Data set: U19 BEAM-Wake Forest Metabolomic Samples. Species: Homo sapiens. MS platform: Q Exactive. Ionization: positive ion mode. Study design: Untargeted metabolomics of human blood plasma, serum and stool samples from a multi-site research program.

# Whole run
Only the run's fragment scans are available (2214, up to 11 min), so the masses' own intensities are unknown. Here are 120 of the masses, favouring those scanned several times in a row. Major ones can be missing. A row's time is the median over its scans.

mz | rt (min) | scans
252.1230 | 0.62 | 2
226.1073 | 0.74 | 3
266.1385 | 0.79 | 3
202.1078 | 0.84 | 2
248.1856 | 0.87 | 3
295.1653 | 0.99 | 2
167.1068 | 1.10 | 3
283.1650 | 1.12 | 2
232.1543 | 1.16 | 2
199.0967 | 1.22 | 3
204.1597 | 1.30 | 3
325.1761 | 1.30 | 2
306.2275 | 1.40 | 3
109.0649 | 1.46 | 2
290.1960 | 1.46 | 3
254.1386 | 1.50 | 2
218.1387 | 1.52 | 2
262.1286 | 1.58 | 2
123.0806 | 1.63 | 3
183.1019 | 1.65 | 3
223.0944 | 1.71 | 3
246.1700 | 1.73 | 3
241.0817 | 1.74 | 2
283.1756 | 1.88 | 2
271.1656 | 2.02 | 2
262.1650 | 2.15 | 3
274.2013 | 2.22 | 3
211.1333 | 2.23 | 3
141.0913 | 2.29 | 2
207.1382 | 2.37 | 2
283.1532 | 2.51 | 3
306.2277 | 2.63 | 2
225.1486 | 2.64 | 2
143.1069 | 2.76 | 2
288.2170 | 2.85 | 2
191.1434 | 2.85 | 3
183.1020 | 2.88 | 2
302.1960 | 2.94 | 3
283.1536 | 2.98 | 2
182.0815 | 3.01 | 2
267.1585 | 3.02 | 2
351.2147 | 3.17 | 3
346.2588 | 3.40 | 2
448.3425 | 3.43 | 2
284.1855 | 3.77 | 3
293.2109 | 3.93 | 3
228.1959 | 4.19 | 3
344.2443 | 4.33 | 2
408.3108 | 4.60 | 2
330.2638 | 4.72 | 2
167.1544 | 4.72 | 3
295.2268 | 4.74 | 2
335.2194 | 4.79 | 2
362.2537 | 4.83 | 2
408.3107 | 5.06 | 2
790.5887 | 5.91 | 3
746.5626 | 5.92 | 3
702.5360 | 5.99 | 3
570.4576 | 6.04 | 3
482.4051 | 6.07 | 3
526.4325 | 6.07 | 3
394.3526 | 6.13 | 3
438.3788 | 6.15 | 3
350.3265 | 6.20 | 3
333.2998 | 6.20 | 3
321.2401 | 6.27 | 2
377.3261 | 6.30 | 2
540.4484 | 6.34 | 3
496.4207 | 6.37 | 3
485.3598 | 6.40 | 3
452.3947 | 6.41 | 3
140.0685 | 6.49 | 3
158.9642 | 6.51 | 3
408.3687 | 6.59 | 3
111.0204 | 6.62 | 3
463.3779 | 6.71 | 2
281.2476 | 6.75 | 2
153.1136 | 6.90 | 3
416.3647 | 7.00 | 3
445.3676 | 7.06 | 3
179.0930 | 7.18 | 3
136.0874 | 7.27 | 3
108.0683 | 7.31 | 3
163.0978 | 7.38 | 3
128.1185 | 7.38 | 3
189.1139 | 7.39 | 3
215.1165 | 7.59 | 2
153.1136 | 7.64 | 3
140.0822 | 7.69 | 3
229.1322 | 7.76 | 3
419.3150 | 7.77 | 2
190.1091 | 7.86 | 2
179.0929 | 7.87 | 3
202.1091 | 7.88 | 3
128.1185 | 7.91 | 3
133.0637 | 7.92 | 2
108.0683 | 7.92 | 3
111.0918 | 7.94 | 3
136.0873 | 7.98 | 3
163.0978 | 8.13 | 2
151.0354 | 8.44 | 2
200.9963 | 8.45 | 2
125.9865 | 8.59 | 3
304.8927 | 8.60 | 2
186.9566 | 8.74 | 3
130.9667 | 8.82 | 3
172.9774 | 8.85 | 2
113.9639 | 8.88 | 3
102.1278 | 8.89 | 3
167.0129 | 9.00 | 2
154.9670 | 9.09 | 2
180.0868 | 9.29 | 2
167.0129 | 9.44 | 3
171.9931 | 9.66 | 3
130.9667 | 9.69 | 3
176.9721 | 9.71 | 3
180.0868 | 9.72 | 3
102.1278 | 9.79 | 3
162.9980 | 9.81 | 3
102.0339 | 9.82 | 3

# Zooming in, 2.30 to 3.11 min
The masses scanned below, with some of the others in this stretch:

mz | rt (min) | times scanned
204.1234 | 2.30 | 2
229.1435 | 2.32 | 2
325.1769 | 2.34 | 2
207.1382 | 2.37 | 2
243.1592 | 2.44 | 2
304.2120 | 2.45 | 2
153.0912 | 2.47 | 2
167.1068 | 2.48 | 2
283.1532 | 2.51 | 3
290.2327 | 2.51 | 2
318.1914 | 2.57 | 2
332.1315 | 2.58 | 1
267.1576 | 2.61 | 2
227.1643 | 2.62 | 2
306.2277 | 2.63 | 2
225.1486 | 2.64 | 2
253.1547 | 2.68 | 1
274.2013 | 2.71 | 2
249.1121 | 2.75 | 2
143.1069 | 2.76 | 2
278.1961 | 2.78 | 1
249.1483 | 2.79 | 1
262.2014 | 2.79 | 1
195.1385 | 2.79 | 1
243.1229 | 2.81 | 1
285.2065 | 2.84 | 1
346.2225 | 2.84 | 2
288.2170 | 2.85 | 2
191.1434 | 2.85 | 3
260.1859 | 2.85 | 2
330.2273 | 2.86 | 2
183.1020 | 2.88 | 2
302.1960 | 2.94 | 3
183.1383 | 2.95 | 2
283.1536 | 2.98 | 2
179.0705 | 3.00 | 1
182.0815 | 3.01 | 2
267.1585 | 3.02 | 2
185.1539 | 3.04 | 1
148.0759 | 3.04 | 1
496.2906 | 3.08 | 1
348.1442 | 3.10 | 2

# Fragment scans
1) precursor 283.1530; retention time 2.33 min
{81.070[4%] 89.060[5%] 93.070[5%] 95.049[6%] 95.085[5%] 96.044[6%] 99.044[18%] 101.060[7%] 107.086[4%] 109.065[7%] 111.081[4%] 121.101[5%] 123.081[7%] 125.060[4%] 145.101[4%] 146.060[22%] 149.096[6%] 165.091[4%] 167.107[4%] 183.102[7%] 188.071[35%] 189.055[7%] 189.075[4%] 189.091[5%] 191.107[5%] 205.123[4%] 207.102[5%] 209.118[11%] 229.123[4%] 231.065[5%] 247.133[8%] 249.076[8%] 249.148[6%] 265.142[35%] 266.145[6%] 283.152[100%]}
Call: Neutral losses: H2O to 265.142, 2 H2O to 247.133, 3 H2O to 229.123, C6H10O5 to 121.101. Small ions: 149.096 C10H13O+, 145.101 C11H13+, 125.060 C7H9O2+, 123.081 C8H11O+, 121.101 C9H13+, 111.081 C7H11O+, 109.065 C7H9O+, 107.086 C8H11+, 101.060 C5H9O2+, 99.044 C5H7O2+, 96.044 C5H6NO+, 95.085 C7H11+, 95.049 C6H7O+, 93.070 C7H9+, 89.060 C4H9O2+, 81.070 C6H9+.

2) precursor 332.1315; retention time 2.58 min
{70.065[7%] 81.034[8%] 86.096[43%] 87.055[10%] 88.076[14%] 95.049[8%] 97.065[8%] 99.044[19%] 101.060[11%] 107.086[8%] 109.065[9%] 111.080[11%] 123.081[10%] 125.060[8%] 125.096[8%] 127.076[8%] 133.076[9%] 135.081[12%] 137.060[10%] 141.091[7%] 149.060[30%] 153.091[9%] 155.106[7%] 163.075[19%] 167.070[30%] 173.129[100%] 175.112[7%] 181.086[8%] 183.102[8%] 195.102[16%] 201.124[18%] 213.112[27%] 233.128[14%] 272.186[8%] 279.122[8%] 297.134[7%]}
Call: Small ions: 173.129 C8H17N2O2+, 155.106 C9H15O2+, 141.091 C8H13O2+, 137.060 C8H9O2+, 135.081 C9H11O+, 133.076 C8H9N2+, 127.076 C7H11O2+, 125.096 C8H13O+, 125.060 C7H9O2+, 123.081 C8H11O+, 111.080 C7H11O+, 109.065 C7H9O+, 107.086 C8H11+, 101.060 C5H9O2+, 99.044 C5H7O2+, 97.065 C6H9O+, 95.049 C6H7O+, 88.076 C4H10NO+, 87.055 C3H7N2O+, 86.096 C5H12N+, 81.034 C5H5O+, 70.065 C4H8N+.

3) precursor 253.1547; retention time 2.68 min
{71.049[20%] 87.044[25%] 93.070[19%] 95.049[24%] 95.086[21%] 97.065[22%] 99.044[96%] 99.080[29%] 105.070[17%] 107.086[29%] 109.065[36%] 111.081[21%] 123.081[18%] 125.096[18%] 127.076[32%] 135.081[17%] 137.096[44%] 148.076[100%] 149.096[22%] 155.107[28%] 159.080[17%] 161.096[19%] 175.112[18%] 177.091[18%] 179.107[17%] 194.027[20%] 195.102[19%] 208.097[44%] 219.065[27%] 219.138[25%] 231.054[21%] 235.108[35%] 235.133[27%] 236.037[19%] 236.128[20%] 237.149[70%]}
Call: Ion C13H21N2O3+, likely [M+NH4]+ of C13H17NO3; structure open.
Peak assignments: 236.128 = C13H18NO3+ loss of NH3 | 208.097 = C11H14NO3+ loss of C2H7N | 195.102 = C11H15O3+ loss of C2H6N2 | 179.107 = C11H15O2+ loss of C2H6N2O | 177.091 = C11H13O2+ loss of C2H8N2O | 175.112 = C12H15O+ loss of CH6N2O2 | 161.096 = C11H13O+ loss of C2H8N2O2 | 159.080 = C11H11O+ | 155.107 = C9H15O2+ loss of C4H6N2O | 149.096 = C10H13O+ | 148.076 = C9H10NO+ | 137.096 = C9H13O+ | 135.081 = C9H11O+ | 127.076 = C7H11O2+ | 125.096 = C8H13O+ | 123.081 = C8H11O+ | 111.081 = C7H11O+ | 109.065 = C7H9O+ | 107.086 = C8H11+ | 105.070 = C8H9+ | 99.080 = C6H11O+ | 99.044 = C5H7O2+ | 97.065 = C6H9O+ | 95.086 = C7H11+ | 95.049 = C6H7O+ | 93.070 = C7H9+ | 87.044 = C4H7O2+ | 71.049 = C4H7O+

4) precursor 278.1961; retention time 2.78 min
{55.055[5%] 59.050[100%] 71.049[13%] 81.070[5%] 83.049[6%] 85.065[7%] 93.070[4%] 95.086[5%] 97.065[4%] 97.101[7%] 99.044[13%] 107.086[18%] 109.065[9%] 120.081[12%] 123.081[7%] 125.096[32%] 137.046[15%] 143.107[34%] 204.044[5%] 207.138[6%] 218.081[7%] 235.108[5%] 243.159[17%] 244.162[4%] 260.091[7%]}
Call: Ion C13H28NO5+, likely [M+NH4]+ of C13H24O5; structure open.
Peak assignments: 243.159 = C13H23O4+ loss of H2O + NH3 | 207.138 = C13H19O2+ | 143.107 = C8H15O2+ | 125.096 = C8H13O+ | 123.081 = C8H11O+ | 109.065 = C7H9O+ | 107.086 = C8H11+ | 99.044 = C5H7O2+ | 97.101 = C7H13+ | 97.065 = C6H9O+ | 95.086 = C7H11+ | 93.070 = C7H9+ | 85.065 = C5H9O+ | 83.049 = C5H7O+ | 81.070 = C6H9+ | 71.049 = C4H7O+ | 59.050 = C3H7O+ | 55.055 = C4H7+

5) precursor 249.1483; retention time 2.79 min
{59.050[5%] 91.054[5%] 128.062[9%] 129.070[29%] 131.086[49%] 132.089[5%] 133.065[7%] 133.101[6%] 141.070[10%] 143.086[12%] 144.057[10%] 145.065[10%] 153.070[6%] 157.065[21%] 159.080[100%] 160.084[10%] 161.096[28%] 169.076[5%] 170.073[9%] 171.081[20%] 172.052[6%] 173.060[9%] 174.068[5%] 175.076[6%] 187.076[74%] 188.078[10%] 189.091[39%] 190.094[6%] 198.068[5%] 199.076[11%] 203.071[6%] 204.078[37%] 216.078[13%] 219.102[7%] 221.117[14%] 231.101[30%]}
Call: Ion formula C15H21O3+; adduct and structure open.
Peak assignments: 221.117 = C13H17O3+ loss of C2H4 | 219.102 = C13H15O3+ loss of C2H6 | 189.091 = C12H13O2+ loss of C3H8O | 187.076 = C12H11O2+ | 175.076 = C11H11O2+ loss of C4H10O | 171.081 = C12H11O+ | 161.096 = C11H13O+ loss of C4H8O2 | 159.080 = C11H11O+ loss of C4H10O2 | 153.070 = C12H9+ | 145.065 = C10H9O+ | 144.057 = C10H8O+• | 143.086 = C11H11+ | 133.101 = C10H13+ | 133.065 = C9H9O+ | 131.086 = C10H11+ | 129.070 = C10H9+ | 91.054 = C7H7+ | 59.050 = C3H7O+

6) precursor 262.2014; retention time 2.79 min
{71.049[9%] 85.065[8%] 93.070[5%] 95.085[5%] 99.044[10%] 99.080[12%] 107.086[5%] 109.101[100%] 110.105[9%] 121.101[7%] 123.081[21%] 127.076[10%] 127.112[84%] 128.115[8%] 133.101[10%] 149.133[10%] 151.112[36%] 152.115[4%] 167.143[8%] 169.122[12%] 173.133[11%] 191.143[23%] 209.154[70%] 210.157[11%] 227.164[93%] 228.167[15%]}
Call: Ion C13H28NO4+, likely [M+NH4]+ of C13H24O4; structure open.
Candidates for C13H24O4 [M+NH4]+, with the chance of each: CC(=O)CCC(O)C1(C)CCC(C(C)(C)O)O1 11% | something else 89%
Peak assignments: 227.164 = C13H23O3+ loss of H2O + NH3 | 209.154 = C13H21O2+ loss of 2 H2O + NH3 | 191.143 = C13H19O+ | 173.133 = C13H17+ | 169.122 = C10H17O2+ | 167.143 = C11H19O+ | 151.112 = C10H15O+ | 149.133 = C11H17+ | 133.101 = C10H13+ | 127.112 = C8H15O+ | 127.076 = C7H11O2+ | 123.081 = C8H11O+ | 121.101 = C9H13+ | 109.101 = C8H13+ | 107.086 = C8H11+ | 99.080 = C6H11O+ | 99.044 = C5H7O2+ | 95.085 = C7H11+ | 93.070 = C7H9+ | 85.065 = C5H9O+ | 71.049 = C4H7O+

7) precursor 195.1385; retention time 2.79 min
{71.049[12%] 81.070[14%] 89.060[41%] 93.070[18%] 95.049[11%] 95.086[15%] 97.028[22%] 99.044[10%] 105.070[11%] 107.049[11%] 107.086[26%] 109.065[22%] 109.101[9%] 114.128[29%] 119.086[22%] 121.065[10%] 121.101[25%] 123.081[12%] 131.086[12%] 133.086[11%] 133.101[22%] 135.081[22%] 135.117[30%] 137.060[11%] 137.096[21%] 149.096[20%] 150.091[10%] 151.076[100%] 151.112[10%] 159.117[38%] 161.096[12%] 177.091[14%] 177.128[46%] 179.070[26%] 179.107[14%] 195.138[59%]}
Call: Ion formula C12H19O2+; adduct and structure open.
Peak assignments: 195.138 = C12H19O2+ precursor | 179.107 = C11H15O2+ loss of CH4 | 177.128 = C12H17O+ loss of H2O | 161.096 = C11H13O+ | 159.117 = C12H15+ loss of 2 H2O | 151.112 = C10H15O+ loss of C2H4O | 151.076 = C9H11O2+ loss of C3H8 | 149.096 = C10H13O+ loss of C2H6O | 137.096 = C9H13O+ loss of C3H6O | 137.060 = C8H9O2+ loss of C4H10 | 135.117 = C10H15+ loss of C2H4O2 | 135.081 = C9H11O+ loss of C3H8O | 133.101 = C10H13+ loss of C2H6O2 | 131.086 = C10H11+ | 123.081 = C8H11O+ loss of C4H8O | 121.101 = C9H13+ loss of C3H6O2 | 121.065 = C8H9O+ loss of C4H10O | 119.086 = C9H11+ loss of C3H8O2 | 109.101 = C8H13+ loss of C4H6O2 | 109.065 = C7H9O+ loss of C5H10O | 107.086 = C8H11+ loss of C4H8O2 | 107.049 = C7H7O+ loss of C5H12O | 105.070 = C8H9+ loss of C4H10O2 | 99.044 = C5H7O2+ loss of C7H12 | 97.028 = C5H5O2+ loss of C7H14 | 95.086 = C7H11+ | 95.049 = C6H7O+ | 93.070 = C7H9+ | 81.070 = C6H9+ | 71.049 = C4H7O+

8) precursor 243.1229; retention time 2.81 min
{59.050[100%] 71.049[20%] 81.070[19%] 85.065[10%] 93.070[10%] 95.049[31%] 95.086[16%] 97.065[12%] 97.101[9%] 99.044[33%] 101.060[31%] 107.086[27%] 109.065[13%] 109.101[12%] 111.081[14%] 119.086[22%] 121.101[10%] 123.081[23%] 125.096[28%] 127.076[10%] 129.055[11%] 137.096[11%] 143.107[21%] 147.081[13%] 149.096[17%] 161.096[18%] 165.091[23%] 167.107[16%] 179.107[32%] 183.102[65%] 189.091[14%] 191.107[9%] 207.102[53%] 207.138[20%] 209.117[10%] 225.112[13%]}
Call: Ion formula C12H19O5+; adduct and structure open.
Peak assignments: 225.112 = C12H17O4+ loss of H2O | 207.102 = C12H15O3+ loss of 2 H2O | 189.091 = C12H13O2+ loss of 3 H2O | 183.102 = C10H15O3+ loss of C2H4O2 | 179.107 = C11H15O2+ loss of CH2O2 + H2O | 167.107 = C10H15O2+ loss of C2H4O3 | 165.091 = C10H13O2+ loss of C2H6O3 | 161.096 = C11H13O+ | 149.096 = C10H13O+ loss of C2H6O4 | 147.081 = C10H11O+ | 143.107 = C8H15O2+ | 137.096 = C9H13O+ | 129.055 = C6H9O3+ | 127.076 = C7H11O2+ | 125.096 = C8H13O+ | 123.081 = C8H11O+ | 121.101 = C9H13+ | 119.086 = C9H11+ | 111.081 = C7H11O+ | 109.101 = C8H13+ | 109.065 = C7H9O+ | 107.086 = C8H11+ | 101.060 = C5H9O2+ | 99.044 = C5H7O2+ | 97.101 = C7H13+ | 97.065 = C6H9O+ | 95.086 = C7H11+ | 95.049 = C6H7O+ | 93.070 = C7H9+ | 85.065 = C5H9O+ | 81.070 = C6H9+ | 71.049 = C4H7O+ | 59.050 = C3H7O+

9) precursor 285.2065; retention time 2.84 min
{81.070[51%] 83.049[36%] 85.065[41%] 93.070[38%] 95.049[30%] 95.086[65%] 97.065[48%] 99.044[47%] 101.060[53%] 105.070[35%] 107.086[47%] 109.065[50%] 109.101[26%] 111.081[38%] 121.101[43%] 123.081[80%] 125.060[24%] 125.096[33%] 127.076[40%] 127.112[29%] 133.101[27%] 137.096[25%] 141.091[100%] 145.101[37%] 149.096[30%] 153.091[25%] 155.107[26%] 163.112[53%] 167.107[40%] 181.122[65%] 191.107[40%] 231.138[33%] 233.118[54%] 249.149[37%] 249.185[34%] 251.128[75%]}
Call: Best ion formula, uncertain: C16H29O4+.
Peak assignments: 249.185 = C16H25O2+ loss of 2 H2O | 181.122 = C11H17O2+ | 167.107 = C10H15O2+ | 155.107 = C9H15O2+ | 153.091 = C9H13O2+ | 149.096 = C10H13O+ | 145.101 = C11H13+ | 141.091 = C8H13O2+ | 137.096 = C9H13O+ | 133.101 = C10H13+ | 127.112 = C8H15O+ | 127.076 = C7H11O2+ | 125.096 = C8H13O+ | 125.060 = C7H9O2+ | 123.081 = C8H11O+ | 121.101 = C9H13+ | 111.081 = C7H11O+ | 109.101 = C8H13+ | 109.065 = C7H9O+ | 107.086 = C8H11+ | 105.070 = C8H9+ | 101.060 = C5H9O2+ | 99.044 = C5H7O2+ | 97.065 = C6H9O+ | 95.086 = C7H11+ | 95.049 = C6H7O+ | 93.070 = C7H9+ | 85.065 = C5H9O+ | 83.049 = C5H7O+ | 81.070 = C6H9+

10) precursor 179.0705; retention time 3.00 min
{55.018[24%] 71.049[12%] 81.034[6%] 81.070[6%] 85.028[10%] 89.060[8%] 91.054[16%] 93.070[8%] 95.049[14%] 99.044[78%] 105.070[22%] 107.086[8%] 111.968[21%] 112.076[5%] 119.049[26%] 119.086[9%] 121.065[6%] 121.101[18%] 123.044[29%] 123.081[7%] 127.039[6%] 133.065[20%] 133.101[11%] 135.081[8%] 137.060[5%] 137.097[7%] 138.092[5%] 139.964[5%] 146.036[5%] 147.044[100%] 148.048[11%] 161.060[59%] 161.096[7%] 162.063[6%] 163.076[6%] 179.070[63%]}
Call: Ion formula C10H11O3+; adduct and structure open.
Peak assignments: 179.070 = C10H11O3+ precursor | 161.060 = C10H9O2+ loss of H2O | 147.044 = C9H7O2+ loss of CH4O | 137.060 = C8H9O2+ loss of C2H2O | 135.081 = C9H11O+ loss of CO2 | 133.065 = C9H9O+ loss of CH2O2 | 127.039 = C6H7O3+ loss of C4H4 | 123.081 = C8H11O+ loss of C2O2 | 123.044 = C7H7O2+ loss of C3H4O | 121.065 = C8H9O+ loss of C2H2O2 | 119.049 = C8H7O+ loss of C2H4O2 | 107.086 = C8H11+ loss of C2O3 | 105.070 = C8H9+ loss of C2H2O3 | 99.044 = C5H7O2+ loss of C5H4O | 95.049 = C6H7O+ loss of C4H4O2 | 93.070 = C7H9+ loss of C3H2O3 | 91.054 = C7H7+ loss of C3H4O3 | 85.028 = C4H5O2+ loss of C6H6O | 81.070 = C6H9+ loss of C4H2O3 | 81.034 = C5H5O+ loss of C5H6O2 | 71.049 = C4H7O+ | 55.018 = C3H3O+

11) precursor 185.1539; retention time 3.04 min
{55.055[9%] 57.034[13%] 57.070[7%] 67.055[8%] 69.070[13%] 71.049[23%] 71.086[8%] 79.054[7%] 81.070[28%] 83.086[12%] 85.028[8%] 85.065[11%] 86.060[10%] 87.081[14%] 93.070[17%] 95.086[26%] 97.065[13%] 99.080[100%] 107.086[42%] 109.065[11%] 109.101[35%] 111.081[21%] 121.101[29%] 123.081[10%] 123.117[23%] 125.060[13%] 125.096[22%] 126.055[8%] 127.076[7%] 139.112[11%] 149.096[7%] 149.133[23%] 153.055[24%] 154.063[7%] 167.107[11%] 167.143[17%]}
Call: Ion C11H21O2+, likely [M+H]+ of C11H20O2; structure open.
Peak assignments: 167.143 = C11H19O+ loss of H2O | 149.133 = C11H17+ loss of 2 H2O | 139.112 = C9H15O+ loss of C2H6O | 127.076 = C7H11O2+ loss of C4H10 | 125.096 = C8H13O+ loss of C3H8O | 123.117 = C9H15+ loss of C2H6O2 | 123.081 = C8H11O+ | 121.101 = C9H13+ | 111.081 = C7H11O+ loss of C4H10O | 109.101 = C8H13+ loss of C3H8O2 | 107.086 = C8H11+ | 99.080 = C6H11O+ loss of C5H10O | 97.065 = C6H9O+ loss of C5H12O | 95.086 = C7H11+ loss of C4H10O2 | 93.070 = C7H9+ | 87.081 = C5H11O+ loss of C6H10O | 85.065 = C5H9O+ | 85.028 = C4H5O2+ | 83.086 = C6H11+ | 81.070 = C6H9+ | 79.054 = C6H7+ | 71.086 = C5H11+ | 71.049 = C4H7O+ | 69.070 = C5H9+ | 67.055 = C5H7+ | 57.070 = C4H9+ | 57.034 = C3H5O+ | 55.055 = C4H7+

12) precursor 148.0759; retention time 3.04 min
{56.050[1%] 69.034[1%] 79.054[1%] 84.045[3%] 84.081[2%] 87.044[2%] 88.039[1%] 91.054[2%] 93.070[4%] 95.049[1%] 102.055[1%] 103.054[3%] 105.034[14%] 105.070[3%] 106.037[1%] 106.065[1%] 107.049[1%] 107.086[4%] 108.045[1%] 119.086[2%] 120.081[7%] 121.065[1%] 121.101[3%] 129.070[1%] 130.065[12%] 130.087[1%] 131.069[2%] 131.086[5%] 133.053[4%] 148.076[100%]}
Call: Ion C9H10NO+, likely [M+H]+ of C9H9NO; structure open.
Candidates for C9H9NO [M+H]+, with the chance of each: 3-methyl-2-oxindole, CC1C(O)=Nc2ccccc21 12% | something else 88%
Peak assignments: 148.076 = C9H10NO+ precursor | 133.053 = C8H7NO+• | 130.065 = C9H8N+ loss of H2O | 121.065 = C8H9O+ loss of HCN | 120.081 = C8H10N+ loss of CO | 108.045 = C6H6NO+ loss of C3H4 | 107.049 = C7H7O+ loss of C2H3N | 106.065 = C7H8N+ loss of C2H2O | 105.070 = C8H9+ loss of HNCO | 105.034 = C7H5O+ loss of C2H5N | 103.054 = C8H7+ loss of CH3NO | 95.049 = C6H7O+ loss of C3H3N | 93.070 = C7H9+ loss of C2HNO | 91.054 = C7H7+ loss of C2H3NO | 84.045 = C4H6NO+ loss of C5H4 | 79.054 = C6H7+ loss of C3H3NO | 69.034 = C4H5O+ loss of C5H5N | 56.050 = C3H6N+ loss of C6H4O

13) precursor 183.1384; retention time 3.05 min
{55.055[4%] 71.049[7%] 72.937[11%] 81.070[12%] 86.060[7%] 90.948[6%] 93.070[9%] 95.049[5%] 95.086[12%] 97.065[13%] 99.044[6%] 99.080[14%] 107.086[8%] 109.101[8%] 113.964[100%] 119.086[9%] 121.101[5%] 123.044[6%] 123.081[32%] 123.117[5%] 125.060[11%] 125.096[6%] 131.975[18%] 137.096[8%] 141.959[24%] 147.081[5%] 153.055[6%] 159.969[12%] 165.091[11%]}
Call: Ion formula C11H19O2+; adduct and structure open. This scan alone may not settle the call. Some main peaks are unassigned, so the spectrum may be mixed.

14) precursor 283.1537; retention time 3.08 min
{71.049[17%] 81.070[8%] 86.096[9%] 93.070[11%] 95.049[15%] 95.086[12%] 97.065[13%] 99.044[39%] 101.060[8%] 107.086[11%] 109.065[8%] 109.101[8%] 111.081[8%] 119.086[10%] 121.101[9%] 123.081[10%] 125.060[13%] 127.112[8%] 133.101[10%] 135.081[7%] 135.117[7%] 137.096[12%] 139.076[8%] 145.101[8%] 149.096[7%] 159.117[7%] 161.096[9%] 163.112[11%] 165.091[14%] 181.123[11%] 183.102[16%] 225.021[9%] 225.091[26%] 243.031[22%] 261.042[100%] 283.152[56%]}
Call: Neutral losses: C6H10O4 to 137.096. Small ions: 163.112 C11H15O+, 159.117 C12H15+, 149.096 C10H13O+, 145.101 C11H13+, 139.076 C8H11O2+, 137.096 C9H13O+, 135.117 C10H15+, 135.081 C9H11O+, 133.101 C10H13+, 127.112 C8H15O+, 125.060 C7H9O2+, 123.081 C8H11O+, 121.101 C9H13+, 119.086 C9H11+, 111.081 C7H11O+, 109.101 C8H13+, 109.065 C7H9O+, 107.086 C8H11+, 101.060 C5H9O2+, 99.044 C5H7O2+, 97.065 C6H9O+, 95.086 C7H11+, 95.049 C6H7O+, 93.070 C7H9+, 86.096 C5H12N+, 81.070 C6H9+, 71.049 C4H7O+.

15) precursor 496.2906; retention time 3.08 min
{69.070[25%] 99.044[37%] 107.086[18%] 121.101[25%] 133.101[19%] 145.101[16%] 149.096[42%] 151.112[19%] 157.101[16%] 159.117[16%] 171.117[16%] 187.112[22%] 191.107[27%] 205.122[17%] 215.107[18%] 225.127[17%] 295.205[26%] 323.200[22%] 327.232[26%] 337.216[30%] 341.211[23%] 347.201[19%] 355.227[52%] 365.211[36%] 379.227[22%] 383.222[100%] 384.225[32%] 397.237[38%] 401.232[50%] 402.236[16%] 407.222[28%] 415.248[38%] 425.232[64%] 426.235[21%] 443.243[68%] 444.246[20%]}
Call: Ion C26H42NO8+, likely [M+NH4]+ of C26H38O8; structure open.
Candidates for C26H38O8 [M+NH4]+, with the chance of each: C=C1CC2C(C)(CCC(=O)O)C(C(C)(C)O)CCC2(C)C2C(=O)OC(C)(C(=O)OC)C(=O)C12C 11% | C=C1CC2C(C)(CCC(=O)O)C(C(C)(C)O)CCC2(C)C2(C(=O)OC)C(=O)C(C)(O)C(=O)C12C 6% | something else 83%
Peak assignments: 443.243 = C26H35O6+ loss of 2 H2O + NH3 | 425.232 = C26H33O5+ | 415.248 = C25H35O5+ | 407.222 = C26H31O4+ | 401.232 = C24H33O5+ | 397.237 = C25H33O4+ | 383.222 = C24H31O4+ | 379.227 = C25H31O3+ | 365.211 = C24H29O3+ | 355.227 = C23H31O3+ | 347.201 = C24H27O2+ | 337.216 = C23H29O2+ | 327.232 = C22H31O2+ | 225.127 = C16H17O+ | 215.107 = C14H15O2+ | 205.122 = C13H17O2+ | 191.107 = C12H15O2+ | 187.112 = C13H15O+ | 171.117 = C13H15+ | 159.117 = C12H15+ | 157.101 = C12H13+ | 151.112 = C10H15O+ | 149.096 = C10H13O+ | 145.101 = C11H13+ | 133.101 = C10H13+ | 121.101 = C9H13+ | 107.086 = C8H11+ | 99.044 = C5H7O2+ | 69.070 = C5H9+

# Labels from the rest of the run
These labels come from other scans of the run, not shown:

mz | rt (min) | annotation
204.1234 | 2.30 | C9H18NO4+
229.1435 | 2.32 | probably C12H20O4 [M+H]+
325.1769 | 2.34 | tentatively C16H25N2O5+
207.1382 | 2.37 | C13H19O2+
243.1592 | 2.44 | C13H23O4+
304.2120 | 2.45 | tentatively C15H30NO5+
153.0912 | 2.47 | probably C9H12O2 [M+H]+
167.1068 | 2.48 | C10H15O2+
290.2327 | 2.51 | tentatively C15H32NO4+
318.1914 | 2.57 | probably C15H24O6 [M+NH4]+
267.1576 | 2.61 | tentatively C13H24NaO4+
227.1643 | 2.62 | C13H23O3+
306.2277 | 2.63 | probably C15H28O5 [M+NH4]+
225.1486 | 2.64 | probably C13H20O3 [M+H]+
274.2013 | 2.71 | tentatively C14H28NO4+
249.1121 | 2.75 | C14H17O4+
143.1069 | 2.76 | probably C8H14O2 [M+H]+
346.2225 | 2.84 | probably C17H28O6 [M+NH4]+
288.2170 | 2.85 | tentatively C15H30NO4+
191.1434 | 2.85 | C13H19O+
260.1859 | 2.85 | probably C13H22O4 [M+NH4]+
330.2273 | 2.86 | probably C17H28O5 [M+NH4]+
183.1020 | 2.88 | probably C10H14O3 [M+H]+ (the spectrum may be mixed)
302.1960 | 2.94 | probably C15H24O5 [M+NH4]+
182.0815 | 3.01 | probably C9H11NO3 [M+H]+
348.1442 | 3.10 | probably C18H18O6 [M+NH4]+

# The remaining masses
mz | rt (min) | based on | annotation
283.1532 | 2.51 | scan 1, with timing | probably [M+H-H2O]+ of the molecule that gives 318.1914 (C15H24O6)
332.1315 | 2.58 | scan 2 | no label
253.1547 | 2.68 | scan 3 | probably C13H17NO3 [M+NH4]+
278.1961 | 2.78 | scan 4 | probably C13H24O5 [M+NH4]+
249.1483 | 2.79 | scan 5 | C15H21O3+
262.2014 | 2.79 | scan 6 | probably C13H24O4 [M+NH4]+
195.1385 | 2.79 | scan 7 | C12H19O2+
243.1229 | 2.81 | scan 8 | C12H19O5+
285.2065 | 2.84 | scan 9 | tentatively C16H29O4+
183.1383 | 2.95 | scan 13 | probably C11H19O2+ (the spectrum may be mixed)
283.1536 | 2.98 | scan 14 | no label
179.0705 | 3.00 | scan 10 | C10H11O3+
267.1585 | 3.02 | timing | probably [M+H-H2O]+ of the molecule that gives 302.1960 (C15H24O5)
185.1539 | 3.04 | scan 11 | probably C11H20O2 [M+H]+
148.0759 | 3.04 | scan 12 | probably C9H9NO [M+H]+
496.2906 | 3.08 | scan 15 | probably C26H38O8 [M+NH4]+

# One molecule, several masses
- At 2.57 min, 2 masses probably come from one molecule, C15H24O6: 318.1914 [M+NH4]+ and 283.1532 [M+H-H2O]+.
- At 2.94 min, 2 masses probably come from one molecule, C15H24O5: 302.1960 [M+NH4]+ and 267.1585 [M+H-H2O]+.